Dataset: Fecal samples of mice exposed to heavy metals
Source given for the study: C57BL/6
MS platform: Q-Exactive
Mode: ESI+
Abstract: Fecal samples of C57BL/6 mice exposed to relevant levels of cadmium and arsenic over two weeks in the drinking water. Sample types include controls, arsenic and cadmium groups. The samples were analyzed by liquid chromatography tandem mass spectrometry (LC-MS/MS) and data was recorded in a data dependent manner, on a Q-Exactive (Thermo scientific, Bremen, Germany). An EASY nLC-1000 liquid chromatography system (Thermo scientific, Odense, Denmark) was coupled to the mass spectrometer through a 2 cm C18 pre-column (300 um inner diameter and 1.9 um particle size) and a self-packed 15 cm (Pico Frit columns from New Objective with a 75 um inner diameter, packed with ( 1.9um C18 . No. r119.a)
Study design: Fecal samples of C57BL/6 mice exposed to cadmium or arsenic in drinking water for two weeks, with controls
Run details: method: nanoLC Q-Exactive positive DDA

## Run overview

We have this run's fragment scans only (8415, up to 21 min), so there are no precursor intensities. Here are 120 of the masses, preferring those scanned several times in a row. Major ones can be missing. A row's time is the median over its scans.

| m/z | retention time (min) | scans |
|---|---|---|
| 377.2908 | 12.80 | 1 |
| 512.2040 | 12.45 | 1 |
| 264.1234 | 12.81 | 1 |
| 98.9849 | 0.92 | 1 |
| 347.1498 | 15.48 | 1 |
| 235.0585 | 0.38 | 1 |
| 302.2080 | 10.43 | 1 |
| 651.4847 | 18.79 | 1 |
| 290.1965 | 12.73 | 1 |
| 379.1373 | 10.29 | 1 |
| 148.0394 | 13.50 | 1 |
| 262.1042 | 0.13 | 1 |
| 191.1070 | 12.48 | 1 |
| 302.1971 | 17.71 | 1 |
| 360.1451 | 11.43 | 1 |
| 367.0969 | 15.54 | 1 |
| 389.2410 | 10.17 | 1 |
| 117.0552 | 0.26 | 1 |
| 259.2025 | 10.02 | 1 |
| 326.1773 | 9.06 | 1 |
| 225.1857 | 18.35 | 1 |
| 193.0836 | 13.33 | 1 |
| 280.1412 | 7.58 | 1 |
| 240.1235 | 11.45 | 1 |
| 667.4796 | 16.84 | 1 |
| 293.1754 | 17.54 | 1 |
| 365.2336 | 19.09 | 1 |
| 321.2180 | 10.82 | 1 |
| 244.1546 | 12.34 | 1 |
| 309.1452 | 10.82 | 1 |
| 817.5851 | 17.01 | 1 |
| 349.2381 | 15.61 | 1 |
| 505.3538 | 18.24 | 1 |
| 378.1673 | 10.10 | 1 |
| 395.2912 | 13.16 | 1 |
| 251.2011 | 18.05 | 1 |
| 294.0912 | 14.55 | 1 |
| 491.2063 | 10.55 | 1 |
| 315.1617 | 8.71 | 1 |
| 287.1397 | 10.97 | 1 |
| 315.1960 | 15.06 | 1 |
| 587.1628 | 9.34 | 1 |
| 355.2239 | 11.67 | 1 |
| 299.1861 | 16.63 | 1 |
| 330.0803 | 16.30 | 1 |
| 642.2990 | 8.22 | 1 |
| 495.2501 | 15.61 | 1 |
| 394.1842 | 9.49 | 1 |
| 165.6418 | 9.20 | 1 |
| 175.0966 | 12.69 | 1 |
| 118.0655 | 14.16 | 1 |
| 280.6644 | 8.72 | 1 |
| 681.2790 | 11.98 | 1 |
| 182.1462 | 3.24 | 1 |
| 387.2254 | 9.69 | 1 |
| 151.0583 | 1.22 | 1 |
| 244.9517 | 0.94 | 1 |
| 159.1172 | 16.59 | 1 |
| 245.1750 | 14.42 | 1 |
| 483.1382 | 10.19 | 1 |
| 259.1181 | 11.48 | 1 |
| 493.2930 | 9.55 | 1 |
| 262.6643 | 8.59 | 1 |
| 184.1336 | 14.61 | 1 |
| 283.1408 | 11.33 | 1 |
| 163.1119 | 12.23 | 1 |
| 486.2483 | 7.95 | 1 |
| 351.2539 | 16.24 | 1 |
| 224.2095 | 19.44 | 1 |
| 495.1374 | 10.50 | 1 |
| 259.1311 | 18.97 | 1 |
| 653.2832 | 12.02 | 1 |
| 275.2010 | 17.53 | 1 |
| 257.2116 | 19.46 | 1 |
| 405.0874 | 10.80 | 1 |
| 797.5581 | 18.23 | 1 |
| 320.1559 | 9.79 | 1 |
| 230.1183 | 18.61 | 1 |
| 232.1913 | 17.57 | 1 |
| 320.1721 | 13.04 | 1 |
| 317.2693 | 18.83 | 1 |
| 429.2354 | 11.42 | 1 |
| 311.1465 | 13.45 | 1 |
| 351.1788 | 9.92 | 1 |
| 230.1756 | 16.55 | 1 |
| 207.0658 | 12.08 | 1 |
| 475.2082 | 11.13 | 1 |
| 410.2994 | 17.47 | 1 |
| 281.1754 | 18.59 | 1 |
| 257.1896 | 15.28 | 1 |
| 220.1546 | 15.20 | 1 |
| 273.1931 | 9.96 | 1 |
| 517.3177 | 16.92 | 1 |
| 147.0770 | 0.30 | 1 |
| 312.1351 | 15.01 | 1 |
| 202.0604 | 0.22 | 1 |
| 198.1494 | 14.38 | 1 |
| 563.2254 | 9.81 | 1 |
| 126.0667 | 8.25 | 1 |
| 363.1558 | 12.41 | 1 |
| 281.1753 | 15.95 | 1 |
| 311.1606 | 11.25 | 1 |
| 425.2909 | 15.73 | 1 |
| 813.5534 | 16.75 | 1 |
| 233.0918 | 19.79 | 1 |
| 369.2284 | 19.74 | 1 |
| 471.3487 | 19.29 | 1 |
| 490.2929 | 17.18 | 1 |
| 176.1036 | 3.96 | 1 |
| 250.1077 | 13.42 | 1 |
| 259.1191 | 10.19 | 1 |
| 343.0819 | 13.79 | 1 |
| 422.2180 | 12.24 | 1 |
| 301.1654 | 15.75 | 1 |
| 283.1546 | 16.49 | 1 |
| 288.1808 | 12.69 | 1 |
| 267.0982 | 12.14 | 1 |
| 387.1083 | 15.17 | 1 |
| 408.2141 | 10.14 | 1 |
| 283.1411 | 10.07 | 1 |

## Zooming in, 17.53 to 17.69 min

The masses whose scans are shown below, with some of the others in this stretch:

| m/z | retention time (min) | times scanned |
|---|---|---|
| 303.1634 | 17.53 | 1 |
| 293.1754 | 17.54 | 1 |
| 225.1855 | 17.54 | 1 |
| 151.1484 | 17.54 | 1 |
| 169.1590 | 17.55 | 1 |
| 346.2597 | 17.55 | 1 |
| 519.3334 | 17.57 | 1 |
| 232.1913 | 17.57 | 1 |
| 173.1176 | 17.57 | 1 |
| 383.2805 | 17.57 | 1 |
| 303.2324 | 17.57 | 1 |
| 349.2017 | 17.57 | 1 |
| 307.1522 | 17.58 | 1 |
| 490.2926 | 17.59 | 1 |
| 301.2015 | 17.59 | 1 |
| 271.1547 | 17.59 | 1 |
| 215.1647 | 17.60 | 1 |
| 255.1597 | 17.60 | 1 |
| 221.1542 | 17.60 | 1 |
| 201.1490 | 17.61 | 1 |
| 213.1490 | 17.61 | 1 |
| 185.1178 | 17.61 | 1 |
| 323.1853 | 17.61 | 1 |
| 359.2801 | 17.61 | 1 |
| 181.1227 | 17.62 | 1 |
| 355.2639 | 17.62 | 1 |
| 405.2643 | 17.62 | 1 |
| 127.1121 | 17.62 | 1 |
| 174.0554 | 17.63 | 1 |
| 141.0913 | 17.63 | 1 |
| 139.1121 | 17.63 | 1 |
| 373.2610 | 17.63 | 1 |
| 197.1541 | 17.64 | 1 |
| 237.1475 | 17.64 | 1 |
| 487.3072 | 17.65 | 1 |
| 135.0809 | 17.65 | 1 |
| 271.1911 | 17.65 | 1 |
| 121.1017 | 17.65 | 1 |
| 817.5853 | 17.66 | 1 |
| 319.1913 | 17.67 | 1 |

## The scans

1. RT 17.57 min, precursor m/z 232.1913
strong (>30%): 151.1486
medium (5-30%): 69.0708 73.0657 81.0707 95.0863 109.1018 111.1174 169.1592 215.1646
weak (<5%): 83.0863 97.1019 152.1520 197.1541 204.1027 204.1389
The ion is C12H26NO3+.
Peak assignments: 69.0708: C5H9+ | 73.0657: C4H9O+ | 81.0707: C6H9+ | 95.0863: C7H11+ | 97.1019: C7H13+ | 109.1018: C8H13+ | 111.1174: C8H15+ | 151.1486: C11H19+ | 169.1592: C11H21O+ (loss of CH5NO2) | 215.1646: C12H23O3+ (loss of NH3)

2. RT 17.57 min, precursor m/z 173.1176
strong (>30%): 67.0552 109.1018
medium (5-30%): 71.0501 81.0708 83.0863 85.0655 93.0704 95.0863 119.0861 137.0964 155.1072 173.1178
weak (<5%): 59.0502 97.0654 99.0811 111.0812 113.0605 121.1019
Level 3: related to FA 9:2, with +H2O (+18.0106 Da). 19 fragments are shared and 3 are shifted. Ion formula C9H17O3+. Suggests water added: a hydrated form, or a less dehydrated ion of the same compound. The scaffold is a hypothesis.
Peak assignments: 59.0502: C3H7O+ | 67.0552: C5H7+ | 71.0501: C4H7O+ | 81.0708: C6H9+ (loss of C3H8O3) | 83.0863: C6H11+ (loss of C3H6O3) | 85.0655: C5H9O+ (loss of C4H8O2) | 93.0704: C7H9+ | 95.0863: C7H11+ (loss of C2H6O3) | 97.0654: C6H9O+ (loss of C3H8O2) | 99.0811: C6H11O+ (loss of C3H6O2) | 109.1018: C8H13+ (loss of CH2O2 + H2O) | 111.0812: C7H11O+ (loss of C2H6O2) | 113.0605: C6H9O2+ (loss of C3H8O) | 119.0861: C9H11+ (loss of 3 H2O) | 137.0964: C9H13O+ (loss of 2 H2O) | 155.1072: C9H15O2+ (loss of H2O) | 173.1178: C9H17O3+ (precursor)

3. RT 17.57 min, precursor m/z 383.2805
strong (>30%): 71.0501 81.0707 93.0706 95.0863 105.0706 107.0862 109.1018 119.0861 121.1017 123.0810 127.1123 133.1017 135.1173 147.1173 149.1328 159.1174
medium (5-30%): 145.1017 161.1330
Likely formula C22H38O5 ([M+H]+, ion C22H39O5+). Likely class: Prenol lipids.
Peak assignments: 71.0501: C4H7O+ | 81.0707: C6H9+ | 93.0706: C7H9+ | 95.0863: C7H11+ | 105.0706: C8H9+ | 107.0862: C8H11+ | 109.1018: C8H13+ | 119.0861: C9H11+ | 121.1017: C9H13+ | 123.0810: C8H11O+ | 127.1123: C8H15O+ | 133.1017: C10H13+ | 135.1173: C10H15+ | 145.1017: C11H13+ | 147.1173: C11H15+ | 149.1328: C11H17+ | 159.1174: C12H15+ | 161.1330: C12H17+

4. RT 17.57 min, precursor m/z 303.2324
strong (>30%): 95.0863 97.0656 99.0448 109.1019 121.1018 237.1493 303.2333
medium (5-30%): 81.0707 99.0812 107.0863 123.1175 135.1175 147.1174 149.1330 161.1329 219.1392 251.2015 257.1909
The ion is C20H31O2+.
Peak assignments: 81.0707: C6H9+ | 95.0863: C7H11+ | 97.0656: C6H9O+ | 99.0448: C5H7O2+ | 99.0812: C6H11O+ | 107.0863: C8H11+ | 109.1019: C8H13+ | 121.1018: C9H13+ | 123.1175: C9H15+ | 135.1175: C10H15+ | 147.1174: C11H15+ | 149.1330: C11H17+ | 161.1329: C12H17+ | 219.1392: C14H19O2+ (loss of C6H12) | 251.2015: C16H27O2+ (loss of C4H4) | 257.1909: C18H25O+ (loss of C2H6O) | 303.2333: C20H31O2+ (precursor)

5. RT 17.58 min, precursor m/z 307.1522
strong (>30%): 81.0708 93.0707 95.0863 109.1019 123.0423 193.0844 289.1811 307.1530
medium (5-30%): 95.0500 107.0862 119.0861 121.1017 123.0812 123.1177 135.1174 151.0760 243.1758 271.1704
Best ion formula, uncertain: C15H24NaO5+.
Peak assignments: 81.0708: C6H9+ | 93.0707: C7H9+ | 95.0500: C6H7O+ | 95.0863: C7H11+ | 107.0862: C8H11+ | 109.1019: C8H13+ | 119.0861: C9H11+ | 121.1017: C9H13+ | 123.0423: C5H8NaO2+ | 123.0812: C8H11O+ | 123.1177: C9H15+ | 135.1174: C10H15+ | 151.0760: C9H11O2+ | 193.0844: C9H14NaO3+ | 307.1530: C15H24NaO5+ (precursor)

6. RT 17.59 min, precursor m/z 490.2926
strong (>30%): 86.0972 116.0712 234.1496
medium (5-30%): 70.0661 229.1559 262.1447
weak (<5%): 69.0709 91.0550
Best ion formula, uncertain: C26H40N3O6+. Likely class: Carboxylic acids and derivatives.
Peak assignments: 70.0661: C4H8N+ | 86.0972: C5H12N+ | 116.0712: C5H10NO2+ | 229.1559: C11H21N2O3+ | 234.1496: C14H20NO2+ | 262.1447: C15H20NO3+

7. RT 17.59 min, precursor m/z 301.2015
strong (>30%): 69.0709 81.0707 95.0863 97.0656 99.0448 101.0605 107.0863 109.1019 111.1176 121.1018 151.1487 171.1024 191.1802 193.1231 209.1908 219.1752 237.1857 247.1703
Likely formula C16H28O5 ([M+H]+, ion C16H29O5+).
Peak assignments: 69.0709: C5H9+ | 81.0707: C6H9+ | 95.0863: C7H11+ | 97.0656: C6H9O+ | 99.0448: C5H7O2+ | 101.0605: C5H9O2+ | 107.0863: C8H11+ | 109.1019: C8H13+ | 111.1176: C8H15+ | 121.1018: C9H13+ | 151.1487: C11H19+ | 171.1024: C9H15O3+ | 191.1802: C14H23+ | 209.1908: C14H25O+ (loss of C2H4O4) | 219.1752: C15H23O+ | 237.1857: C15H25O2+ (loss of CH2O2 + H2O) | 247.1703: C16H23O2+ (loss of 3 H2O)

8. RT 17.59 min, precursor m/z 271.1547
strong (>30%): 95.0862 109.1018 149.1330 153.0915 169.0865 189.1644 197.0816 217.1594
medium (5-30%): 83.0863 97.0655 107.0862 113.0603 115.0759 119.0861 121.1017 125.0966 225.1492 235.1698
Likely formula C14H22O5 ([M+H]+, ion C14H23O5+).
Peak assignments: 83.0863: C6H11+ | 95.0862: C7H11+ | 97.0655: C6H9O+ | 107.0862: C8H11+ | 109.1018: C8H13+ | 113.0603: C6H9O2+ | 115.0759: C6H11O2+ | 119.0861: C9H11+ | 121.1017: C9H13+ | 125.0966: C8H13O+ | 149.1330: C11H17+ | 153.0915: C9H13O2+ | 169.0865: C9H13O3+ | 197.0816: C10H13O4+ (loss of C4H10O) | 225.1492: C13H21O3+ (loss of CH2O2)

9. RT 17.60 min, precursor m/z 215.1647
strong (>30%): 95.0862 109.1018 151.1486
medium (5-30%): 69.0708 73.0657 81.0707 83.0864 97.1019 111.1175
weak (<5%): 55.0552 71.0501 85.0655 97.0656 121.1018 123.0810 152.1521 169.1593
Likely formula C12H22O3 ([M+H]+, ion C12H23O3+).
Peak assignments: 69.0708: C5H9+ | 73.0657: C4H9O+ | 81.0707: C6H9+ | 83.0864: C6H11+ | 95.0862: C7H11+ | 97.1019: C7H13+ | 109.1018: C8H13+ | 111.1175: C8H15+ | 151.1486: C11H19+ (loss of CH2O2 + H2O)

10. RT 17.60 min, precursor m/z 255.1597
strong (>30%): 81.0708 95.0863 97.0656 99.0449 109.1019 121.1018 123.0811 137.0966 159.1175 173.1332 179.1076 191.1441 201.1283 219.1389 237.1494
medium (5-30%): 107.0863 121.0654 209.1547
Likely formula C14H22O4 ([M+H]+, ion C14H23O4+).
Peak assignments: 81.0708: C6H9+ | 95.0863: C7H11+ | 97.0656: C6H9O+ | 99.0449: C5H7O2+ | 107.0863: C8H11+ | 109.1019: C8H13+ | 121.0654: C8H9O+ | 121.1018: C9H13+ | 123.0811: C8H11O+ | 137.0966: C9H13O+ | 159.1175: C12H15+ | 173.1332: C13H17+ | 179.1076: C11H15O2+ (loss of C3H8O2) | 191.1441: C13H19O+ (loss of CH2O2 + H2O) | 201.1283: C14H17O+ (loss of 3 H2O) | 209.1547: C13H21O2+ (loss of CH2O2) | 219.1389: C14H19O2+ (loss of 2 H2O) | 237.1494: C14H21O3+ (loss of H2O)

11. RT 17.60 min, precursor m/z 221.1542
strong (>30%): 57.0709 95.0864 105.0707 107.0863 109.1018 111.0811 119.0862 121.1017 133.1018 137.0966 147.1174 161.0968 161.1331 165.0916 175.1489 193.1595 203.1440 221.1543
The ion is C14H21O2+.
Peak assignments: 57.0709: C4H9+ | 95.0864: C7H11+ | 105.0707: C8H9+ | 107.0863: C8H11+ | 109.1018: C8H13+ | 111.0811: C7H11O+ | 119.0862: C9H11+ | 121.1017: C9H13+ | 133.1018: C10H13+ (loss of C4H8O2) | 137.0966: C9H13O+ (loss of C5H8O) | 147.1174: C11H15+ (loss of C3H6O2) | 161.0968: C11H13O+ (loss of C3H8O) | 161.1331: C12H17+ (loss of C2H4O2) | 165.0916: C10H13O2+ (loss of C4H8) | 175.1489: C13H19+ (loss of CH2O2) | 193.1595: C13H21O+ (loss of CO) | 203.1440: C14H19O+ (loss of H2O) | 221.1543: C14H21O2+ (precursor)

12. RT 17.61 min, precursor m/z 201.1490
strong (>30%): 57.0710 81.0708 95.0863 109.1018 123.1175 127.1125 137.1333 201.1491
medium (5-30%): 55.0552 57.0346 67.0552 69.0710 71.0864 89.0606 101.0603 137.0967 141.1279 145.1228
The ion is C11H21O3+.
Peak assignments: 55.0552: C4H7+ | 57.0346: C3H5O+ | 57.0710: C4H9+ | 67.0552: C5H7+ | 69.0710: C5H9+ | 71.0864: C5H11+ | 81.0708: C6H9+ | 95.0863: C7H11+ | 101.0603: C5H9O2+ | 109.1018: C8H13+ (loss of C3H8O3) | 123.1175: C9H15+ (loss of C2H6O3) | 127.1125: C8H15O+ (loss of C3H6O2) | 137.0967: C9H13O+ | 137.1333: C10H17+ (loss of CH2O2 + H2O) | 141.1279: C9H17O+ (loss of C2H4O2) | 145.1228: C8H17O2+ (loss of C3H4O) | 201.1491: C11H21O3+ (precursor)

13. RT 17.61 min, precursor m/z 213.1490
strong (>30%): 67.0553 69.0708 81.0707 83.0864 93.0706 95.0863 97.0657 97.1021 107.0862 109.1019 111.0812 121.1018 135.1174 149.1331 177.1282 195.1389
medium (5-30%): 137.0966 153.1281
The ion is C12H21O3+.
Peak assignments: 67.0553: C5H7+ | 69.0708: C5H9+ | 81.0707: C6H9+ | 83.0864: C6H11+ | 93.0706: C7H9+ | 95.0863: C7H11+ | 97.0657: C6H9O+ | 97.1021: C7H13+ | 107.0862: C8H11+ | 109.1019: C8H13+ | 111.0812: C7H11O+ | 121.1018: C9H13+ (loss of C3H8O3) | 135.1174: C10H15+ (loss of C2H6O3) | 137.0966: C9H13O+ (loss of C3H8O2) | 149.1331: C11H17+ (loss of CH2O2 + H2O) | 153.1281: C10H17O+ (loss of C2H4O2) | 177.1282: C12H17O+ (loss of 2 H2O) | 195.1389: C12H19O2+ (loss of H2O)

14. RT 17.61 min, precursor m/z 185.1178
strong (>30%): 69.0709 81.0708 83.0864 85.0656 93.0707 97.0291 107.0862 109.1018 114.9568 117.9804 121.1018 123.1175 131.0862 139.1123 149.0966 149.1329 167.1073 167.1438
Likely formula C10H16O3 ([M+H]+, ion C10H17O3+).
Peak assignments: 69.0709: C5H9+ | 81.0708: C6H9+ | 83.0864: C6H11+ | 85.0656: C5H9O+ | 93.0707: C7H9+ (loss of C3H8O3) | 97.0291: C5H5O2+ (loss of C5H12O) | 107.0862: C8H11+ (loss of C2H6O3) | 109.1018: C8H13+ (loss of C2H4O3) | 121.1018: C9H13+ (loss of CH2O2 + H2O) | 123.1175: C9H15+ (loss of CH2O3) | 131.0862: C10H11+ (loss of 3 H2O) | 139.1123: C9H15O+ (loss of CH2O2) | 149.0966: C10H13O+ (loss of 2 H2O) | 167.1073: C10H15O2+ (loss of H2O)

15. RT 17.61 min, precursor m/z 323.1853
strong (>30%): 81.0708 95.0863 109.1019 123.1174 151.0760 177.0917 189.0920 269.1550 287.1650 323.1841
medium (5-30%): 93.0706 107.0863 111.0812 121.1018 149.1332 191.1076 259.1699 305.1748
Ranked ion formulas (unconfirmed): C18H27O5+, score 0.89. Assuming C18H27O5+: peaks explained: 287.1650 C18H23O3+, 269.1550 C18H21O2+, 259.1699 C17H23O2+, 191.1076 C12H15O2+, 189.0920 C12H13O2+, 177.0917 C11H13O2+, 151.0760 C9H11O2+, 149.1332 C11H17+, 123.1174 C9H15+, 121.1018 C9H13+, 111.0812 C7H11O+, 109.1019 C8H13+, 107.0863 C8H11+, 95.0863 C7H11+, 93.0706 C7H9+, 81.0708 C6H9+. Losses from the precursor: H2O to 305.1748, 2 H2O to 287.1650, 3 H2O to 269.1550, CH2O2 + H2O to 259.1699.

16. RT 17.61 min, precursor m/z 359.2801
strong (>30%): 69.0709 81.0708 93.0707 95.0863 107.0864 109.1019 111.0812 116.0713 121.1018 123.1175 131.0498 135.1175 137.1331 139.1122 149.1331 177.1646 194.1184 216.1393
Small ions: 149.1331 C11H17+, 139.1122 C9H15O+, 137.1331 C10H17+, 135.1175 C10H15+, 123.1175 C9H15+, 121.1018 C9H13+, 116.0713 C5H10NO2+, 111.0812 C7H11O+, 109.1019 C8H13+, 107.0864 C8H11+, 95.0863 C7H11+, 93.0707 C7H9+, 81.0708 C6H9+, 69.0709 C5H9+.

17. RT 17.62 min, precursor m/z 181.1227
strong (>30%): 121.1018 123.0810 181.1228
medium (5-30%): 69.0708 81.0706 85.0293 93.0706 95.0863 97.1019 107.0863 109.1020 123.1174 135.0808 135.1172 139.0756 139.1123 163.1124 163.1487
The ion is C11H17O2+.
Peak assignments: 69.0708: C5H9+ | 81.0706: C6H9+ | 85.0293: C4H5O2+ (loss of C7H12) | 93.0706: C7H9+ (loss of C4H8O2) | 95.0863: C7H11+ (loss of C4H6O2) | 97.1019: C7H13+ (loss of C4H4O2) | 107.0863: C8H11+ (loss of C3H6O2) | 109.1020: C8H13+ (loss of C3H4O2) | 121.1018: C9H13+ (loss of C2H4O2) | 123.0810: C8H11O+ (loss of C3H6O) | 123.1174: C9H15+ (loss of C2H2O2) | 135.0808: C9H11O+ (loss of C2H6O) | 135.1172: C10H15+ (loss of CH2O2) | 139.0756: C8H11O2+ (loss of C3H6) | 139.1123: C9H15O+ (loss of C2H2O) | 163.1124: C11H15O+ (loss of H2O) | 181.1228: C11H17O2+ (precursor)

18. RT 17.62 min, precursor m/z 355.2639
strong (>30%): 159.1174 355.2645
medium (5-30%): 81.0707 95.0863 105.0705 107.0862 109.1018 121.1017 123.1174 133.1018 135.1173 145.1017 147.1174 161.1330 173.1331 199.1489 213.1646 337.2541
The ion is C24H35O2+. Likely class: Steroids and steroid derivatives. Possibly formed in the source.
Peak assignments: 81.0707: C6H9+ | 95.0863: C7H11+ | 105.0705: C8H9+ | 107.0862: C8H11+ | 109.1018: C8H13+ | 121.1017: C9H13+ | 123.1174: C9H15+ | 133.1018: C10H13+ | 135.1173: C10H15+ | 145.1017: C11H13+ | 147.1174: C11H15+ | 159.1174: C12H15+ | 161.1330: C12H17+ | 173.1331: C13H17+ | 199.1489: C15H19+ | 213.1646: C16H21+ | 337.2541: C24H33O+ (loss of H2O) | 355.2645: C24H35O2+ (precursor)

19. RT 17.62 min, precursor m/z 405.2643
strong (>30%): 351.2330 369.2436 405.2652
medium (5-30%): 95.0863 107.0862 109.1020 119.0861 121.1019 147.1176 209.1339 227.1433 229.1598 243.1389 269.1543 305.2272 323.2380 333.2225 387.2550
Likely formula C24H36O5 ([M+H]+, ion C24H37O5+).
Ranked candidates for C24H36O5 [M+H]+: 12alpha-hydroxy-3,7-diketocholanic acid, CC(CCC(=O)O)C1CCC2C3C(=O)CC4CC(=O)CCC4(C)C3CC(O)C12C: 15% | 3alpha,12alpha-Dihydroxy-6-oxo-5beta-chol-7-en-24-oic Acid, CC(CCC(=O)O)C1CCC2C3=CC(=O)C4CC(O)CCC4(C)C3CC(O)C21C: 9% | 6,7-diketolithocholic acid, CC(CCC(=O)O)C1CCC2C3C(=O)C(=O)C4CC(O)CCC4(C)C3CCC12C: 4% | 3alpha-Hydroxy-1,7-dioxo-5beta-cholan-24-oic Acid, CC(CCC(=O)O)C1CCC2C3C(=O)CC4CC(O)CC(=O)C4(C)C3CCC12C: 4% | 2beta,3beta-Dihydroxy-6-oxo-5alpha-chol-7-en-24-oic acid, CC(CCC(=O)O)C1CCC2C3=CC(=O)C4CC(O)C(O)CC4(C)C3CCC21C: 3% | none of these: 65%
Peak assignments: 95.0863: C7H11+ | 107.0862: C8H11+ | 109.1020: C8H13+ | 119.0861: C9H11+ | 121.1019: C9H13+ | 147.1176: C11H15+ | 209.1339: C16H17+ | 229.1598: C16H21O+ | 243.1389: C16H19O2+ | 305.2272: C23H29+ | 323.2380: C23H31O+ | 333.2225: C24H29O+ | 351.2330: C24H31O2+ (loss of 3 H2O) | 369.2436: C24H33O3+ (loss of 2 H2O) | 387.2550: C24H35O4+ (loss of H2O) | 405.2652: C24H37O5+ (precursor)

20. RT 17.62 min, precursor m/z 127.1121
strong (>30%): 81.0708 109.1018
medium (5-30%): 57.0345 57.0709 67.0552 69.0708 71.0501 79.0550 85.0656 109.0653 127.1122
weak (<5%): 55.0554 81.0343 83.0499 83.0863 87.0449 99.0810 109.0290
The ion is C8H15O+.
Peak assignments: 57.0345: C3H5O+ (loss of C5H10) | 57.0709: C4H9+ (loss of C4H6O) | 67.0552: C5H7+ (loss of C3H8O) | 69.0708: C5H9+ (loss of C3H6O) | 71.0501: C4H7O+ (loss of C4H8) | 79.0550: C6H7+ | 81.0708: C6H9+ (loss of C2H6O) | 83.0499: C5H7O+ (loss of C3H8) | 85.0656: C5H9O+ (loss of C3H6) | 109.1018: C8H13+ (loss of H2O) | 127.1122: C8H15O+ (precursor)

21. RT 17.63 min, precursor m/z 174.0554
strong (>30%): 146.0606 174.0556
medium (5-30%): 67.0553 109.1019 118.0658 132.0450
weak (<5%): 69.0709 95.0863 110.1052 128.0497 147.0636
The ion is C10H8NO2+. Likely class: Indoles and derivatives.
Ranked candidates: (2-oxo-2,3-dihydro-1H-indol-3-yl)acetic acid, O=C(O)CC1C(O)=Nc2ccccc21 as [M+H-H2O]+: 25% | 1,8b-dihydrofuro[2,3-b]indol-2-one, O=C1CC2C(=Nc3ccccc32)O1 as [M+H]+: 4% | none of these: 71%
Peak assignments: 118.0658: C8H8N+ (loss of C2O2) | 132.0450: C8H6NO+ (loss of C2H2O) | 146.0606: C9H8NO+ (loss of CO) | 174.0556: C10H8NO2+ (precursor)

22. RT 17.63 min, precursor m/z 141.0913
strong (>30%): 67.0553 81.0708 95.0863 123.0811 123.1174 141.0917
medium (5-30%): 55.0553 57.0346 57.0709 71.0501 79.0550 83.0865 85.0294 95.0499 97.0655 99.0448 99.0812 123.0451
The ion is C8H13O2+.
Peak assignments: 55.0553: C4H7+ (loss of C4H6O2) | 57.0346: C3H5O+ (loss of C5H8O) | 57.0709: C4H9+ (loss of C4H4O2) | 67.0553: C5H7+ (loss of C3H6O2) | 71.0501: C4H7O+ (loss of C4H6O) | 79.0550: C6H7+ (loss of C2H6O2) | 81.0708: C6H9+ (loss of C2H4O2) | 83.0865: C6H11+ (loss of C2H2O2) | 85.0294: C4H5O2+ (loss of C4H8) | 95.0499: C6H7O+ (loss of C2H6O) | 95.0863: C7H11+ (loss of CH2O2) | 97.0655: C6H9O+ (loss of C2H4O) | 99.0448: C5H7O2+ (loss of C3H6) | 99.0812: C6H11O+ (loss of C2H2O) | 123.0811: C8H11O+ (loss of H2O) | 141.0917: C8H13O2+ (precursor)

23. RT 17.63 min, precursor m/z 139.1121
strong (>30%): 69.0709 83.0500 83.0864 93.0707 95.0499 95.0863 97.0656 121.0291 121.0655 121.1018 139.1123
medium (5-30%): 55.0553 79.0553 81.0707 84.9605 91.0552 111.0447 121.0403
The ion is C9H15O+.
Peak assignments: 55.0553: C4H7+ (loss of C5H8O) | 69.0709: C5H9+ (loss of C4H6O) | 79.0553: C6H7+ (loss of C3H8O) | 81.0707: C6H9+ (loss of C3H6O) | 83.0500: C5H7O+ (loss of C4H8) | 83.0864: C6H11+ (loss of C3H4O) | 91.0552: C7H7+ | 93.0707: C7H9+ (loss of C2H6O) | 95.0499: C6H7O+ (loss of C3H8) | 95.0863: C7H11+ (loss of C2H4O) | 97.0656: C6H9O+ (loss of C3H6) | 121.1018: C9H13+ (loss of H2O) | 139.1123: C9H15O+ (precursor)

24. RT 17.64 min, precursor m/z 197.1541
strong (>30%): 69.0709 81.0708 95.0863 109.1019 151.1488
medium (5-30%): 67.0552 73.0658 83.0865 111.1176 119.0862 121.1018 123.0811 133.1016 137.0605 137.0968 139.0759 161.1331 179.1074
The ion is C12H21O2+.
Peak assignments: 67.0552: C5H7+ | 69.0709: C5H9+ | 73.0658: C4H9O+ | 81.0708: C6H9+ | 83.0865: C6H11+ | 95.0863: C7H11+ | 109.1019: C8H13+ (loss of C4H8O2) | 111.1176: C8H15+ (loss of C4H6O2) | 119.0862: C9H11+ | 121.1018: C9H13+ (loss of C3H8O2) | 123.0811: C8H11O+ (loss of C4H10O) | 133.1016: C10H13+ | 137.0968: C9H13O+ (loss of C3H8O) | 139.0759: C8H11O2+ (loss of C4H10) | 151.1488: C11H19+ (loss of CH2O2) | 161.1331: C12H17+ (loss of 2 H2O)

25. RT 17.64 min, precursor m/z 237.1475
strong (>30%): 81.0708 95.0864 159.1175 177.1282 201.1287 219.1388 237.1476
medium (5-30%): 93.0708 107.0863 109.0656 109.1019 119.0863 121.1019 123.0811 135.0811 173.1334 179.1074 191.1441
Best ion formula, uncertain: C12H22NaO3+. Another ion of the same compound would help confirm this.
Peak assignments: 81.0708: C6H9+ | 93.0708: C7H9+ | 95.0864: C7H11+ | 107.0863: C8H11+ | 109.0656: C7H9O+ | 109.1019: C8H13+ | 119.0863: C9H11+ | 121.1019: C9H13+ | 123.0811: C8H11O+ | 135.0811: C9H11O+ | 159.1175: C12H15+ | 177.1282: C12H17O+ | 237.1476: C12H22NaO3+ (precursor)

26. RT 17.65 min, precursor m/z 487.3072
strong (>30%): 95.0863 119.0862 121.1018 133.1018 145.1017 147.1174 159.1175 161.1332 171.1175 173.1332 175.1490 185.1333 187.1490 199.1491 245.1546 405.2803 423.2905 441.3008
The ion is C29H43O6+.
Peak assignments: 95.0863: C7H11+ | 119.0862: C9H11+ | 121.1018: C9H13+ | 133.1018: C10H13+ | 145.1017: C11H13+ | 147.1174: C11H15+ | 159.1175: C12H15+ | 161.1332: C12H17+ | 171.1175: C13H15+ | 173.1332: C13H17+ | 175.1490: C13H19+ | 185.1333: C14H17+ | 187.1490: C14H19+ | 199.1491: C15H19+ | 245.1546: C16H21O2+ | 405.2803: C28H37O2+ | 423.2905: C28H39O3+ (loss of CH2O2 + H2O) | 441.3008: C28H41O4+ (loss of CH2O2)

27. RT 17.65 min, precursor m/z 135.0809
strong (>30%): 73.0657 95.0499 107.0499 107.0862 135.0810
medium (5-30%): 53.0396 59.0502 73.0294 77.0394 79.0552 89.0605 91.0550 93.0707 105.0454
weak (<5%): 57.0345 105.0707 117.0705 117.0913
The ion is C9H11O+.
Peak assignments: 53.0396: C4H5+ (loss of C5H6O) | 59.0502: C3H7O+ (loss of C6H4) | 77.0394: C6H5+ (loss of C3H6O) | 79.0552: C6H7+ (loss of C3H4O) | 91.0550: C7H7+ (loss of C2H4O) | 93.0707: C7H9+ (loss of C2H2O) | 95.0499: C6H7O+ (loss of C3H4) | 107.0499: C7H7O+ (loss of C2H4) | 107.0862: C8H11+ (loss of CO) | 135.0810: C9H11O+ (precursor)

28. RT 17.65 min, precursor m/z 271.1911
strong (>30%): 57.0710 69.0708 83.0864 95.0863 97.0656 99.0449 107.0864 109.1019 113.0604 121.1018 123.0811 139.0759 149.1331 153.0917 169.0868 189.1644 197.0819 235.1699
Likely formula C15H26O4 ([M+H]+, ion C15H27O4+).
Peak assignments: 57.0710: C4H9+ | 69.0708: C5H9+ | 83.0864: C6H11+ | 95.0863: C7H11+ | 97.0656: C6H9O+ | 99.0449: C5H7O2+ | 107.0864: C8H11+ | 109.1019: C8H13+ | 113.0604: C6H9O2+ | 121.1018: C9H13+ | 123.0811: C8H11O+ | 139.0759: C8H11O2+ | 149.1331: C11H17+ | 153.0917: C9H13O2+ | 169.0868: C9H13O3+ | 189.1644: C14H21+ | 235.1699: C15H23O2+ (loss of 2 H2O)

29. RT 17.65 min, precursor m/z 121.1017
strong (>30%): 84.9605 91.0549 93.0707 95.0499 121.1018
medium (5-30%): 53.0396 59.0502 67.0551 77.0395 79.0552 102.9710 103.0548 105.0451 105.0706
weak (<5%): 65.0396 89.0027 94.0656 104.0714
The ion is C9H13+.
Ranked candidates for C9H14O [M+H-H2O]+: 2-methylocta-3,5,7-trien-2-ol, C=CC=CC=CC(C)(C)O: 6% | nona-3,5,7-trien-2-ol, CC=CC=CC=CC(C)O: 6% | 2,6-dimethylhept-5-en-3-yn-2-ol, CC(C)=CC#CC(C)(C)O: 4% | none of these: 84%
Peak assignments: 53.0396: C4H5+ (loss of C5H8) | 67.0551: C5H7+ (loss of C4H6) | 77.0395: C6H5+ (loss of C3H8) | 79.0552: C6H7+ (loss of C3H6) | 91.0549: C7H7+ (loss of C2H6) | 93.0707: C7H9+ (loss of C2H4) | 105.0706: C8H9+ (loss of CH4) | 121.1018: C9H13+ (precursor)

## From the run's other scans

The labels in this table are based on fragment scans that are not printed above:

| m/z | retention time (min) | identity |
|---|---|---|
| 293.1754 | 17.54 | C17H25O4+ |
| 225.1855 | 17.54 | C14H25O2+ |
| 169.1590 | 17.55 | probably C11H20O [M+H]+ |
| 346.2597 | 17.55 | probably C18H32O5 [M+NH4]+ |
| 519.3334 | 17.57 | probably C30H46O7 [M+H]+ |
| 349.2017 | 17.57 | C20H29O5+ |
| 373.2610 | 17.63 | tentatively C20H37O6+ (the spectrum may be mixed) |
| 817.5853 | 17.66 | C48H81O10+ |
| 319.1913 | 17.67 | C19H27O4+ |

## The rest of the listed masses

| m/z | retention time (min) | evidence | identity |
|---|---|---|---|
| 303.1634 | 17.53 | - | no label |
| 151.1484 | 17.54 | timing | probably [M+H-H2O]+ of the molecule that gives 169.1590 (C11H20O) |
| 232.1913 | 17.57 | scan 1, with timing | probably [M+NH4]+ of the molecule that gives 215.1647 (C12H22O3) |
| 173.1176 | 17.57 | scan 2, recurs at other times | C9H17O3+ (perhaps background, or a peak's tail) |
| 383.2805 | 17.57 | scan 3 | probably C22H38O5 [M+H]+ |
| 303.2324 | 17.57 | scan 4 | C20H31O2+ |
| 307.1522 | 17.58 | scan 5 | tentatively C15H24NaO5+ |
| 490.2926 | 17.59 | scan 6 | tentatively C26H40N3O6+ |
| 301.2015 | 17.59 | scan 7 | probably C16H28O5 [M+H]+ |
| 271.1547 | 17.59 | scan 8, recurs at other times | probably C14H22O5 [M+H]+ (perhaps background, or a peak's tail) |
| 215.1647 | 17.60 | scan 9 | probably C12H22O3 [M+H]+ |
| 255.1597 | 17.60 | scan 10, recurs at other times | probably C14H22O4 [M+H]+ (perhaps background, or a peak's tail) |
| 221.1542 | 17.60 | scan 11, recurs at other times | C14H21O2+ (perhaps background, or a peak's tail) |
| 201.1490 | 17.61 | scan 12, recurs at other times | C11H21O3+ (perhaps background, or a peak's tail) |
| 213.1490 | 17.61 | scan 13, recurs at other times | C12H21O3+ (perhaps background, or a peak's tail) |
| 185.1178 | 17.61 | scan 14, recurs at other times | probably C10H16O3 [M+H]+ (perhaps background, or a peak's tail) |
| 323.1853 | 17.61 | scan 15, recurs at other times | no label (perhaps background, or a peak's tail) |
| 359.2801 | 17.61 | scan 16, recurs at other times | no label (perhaps background, or a peak's tail) |
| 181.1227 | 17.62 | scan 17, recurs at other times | C11H17O2+ (perhaps background, or a peak's tail) |
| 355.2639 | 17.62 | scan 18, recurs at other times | C24H35O2+ (perhaps background, or a peak's tail) |
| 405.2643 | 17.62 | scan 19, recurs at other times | probably C24H36O5 [M+H]+ (perhaps background, or a peak's tail) |
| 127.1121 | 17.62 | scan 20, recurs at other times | C8H15O+ (perhaps background, or a peak's tail) |
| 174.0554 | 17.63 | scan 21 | C10H8NO2+ |
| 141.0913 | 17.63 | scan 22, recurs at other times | C8H13O2+ (perhaps background, or a peak's tail) |
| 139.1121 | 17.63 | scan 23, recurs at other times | C9H15O+ (perhaps background, or a peak's tail) |
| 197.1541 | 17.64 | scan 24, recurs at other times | C12H21O2+ (perhaps background, or a peak's tail) |
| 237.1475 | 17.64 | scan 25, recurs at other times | tentatively C12H22NaO3+ (perhaps background, or a peak's tail) |
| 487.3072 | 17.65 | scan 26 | C29H43O6+ |
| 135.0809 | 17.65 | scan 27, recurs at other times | C9H11O+ (perhaps background, or a peak's tail) |
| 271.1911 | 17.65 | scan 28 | probably C15H26O4 [M+H]+ |
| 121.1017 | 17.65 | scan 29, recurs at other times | C9H13+ (perhaps background, or a peak's tail) |

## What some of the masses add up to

- At 17.55 min, 2 masses probably come from one molecule, C11H20O: 169.1590 [M+H]+ and 151.1484 [M+H-H2O]+.
- At 17.60 min, 2 masses probably come from one molecule, C12H22O3: 215.1647 [M+H]+ and 232.1913 [M+NH4]+.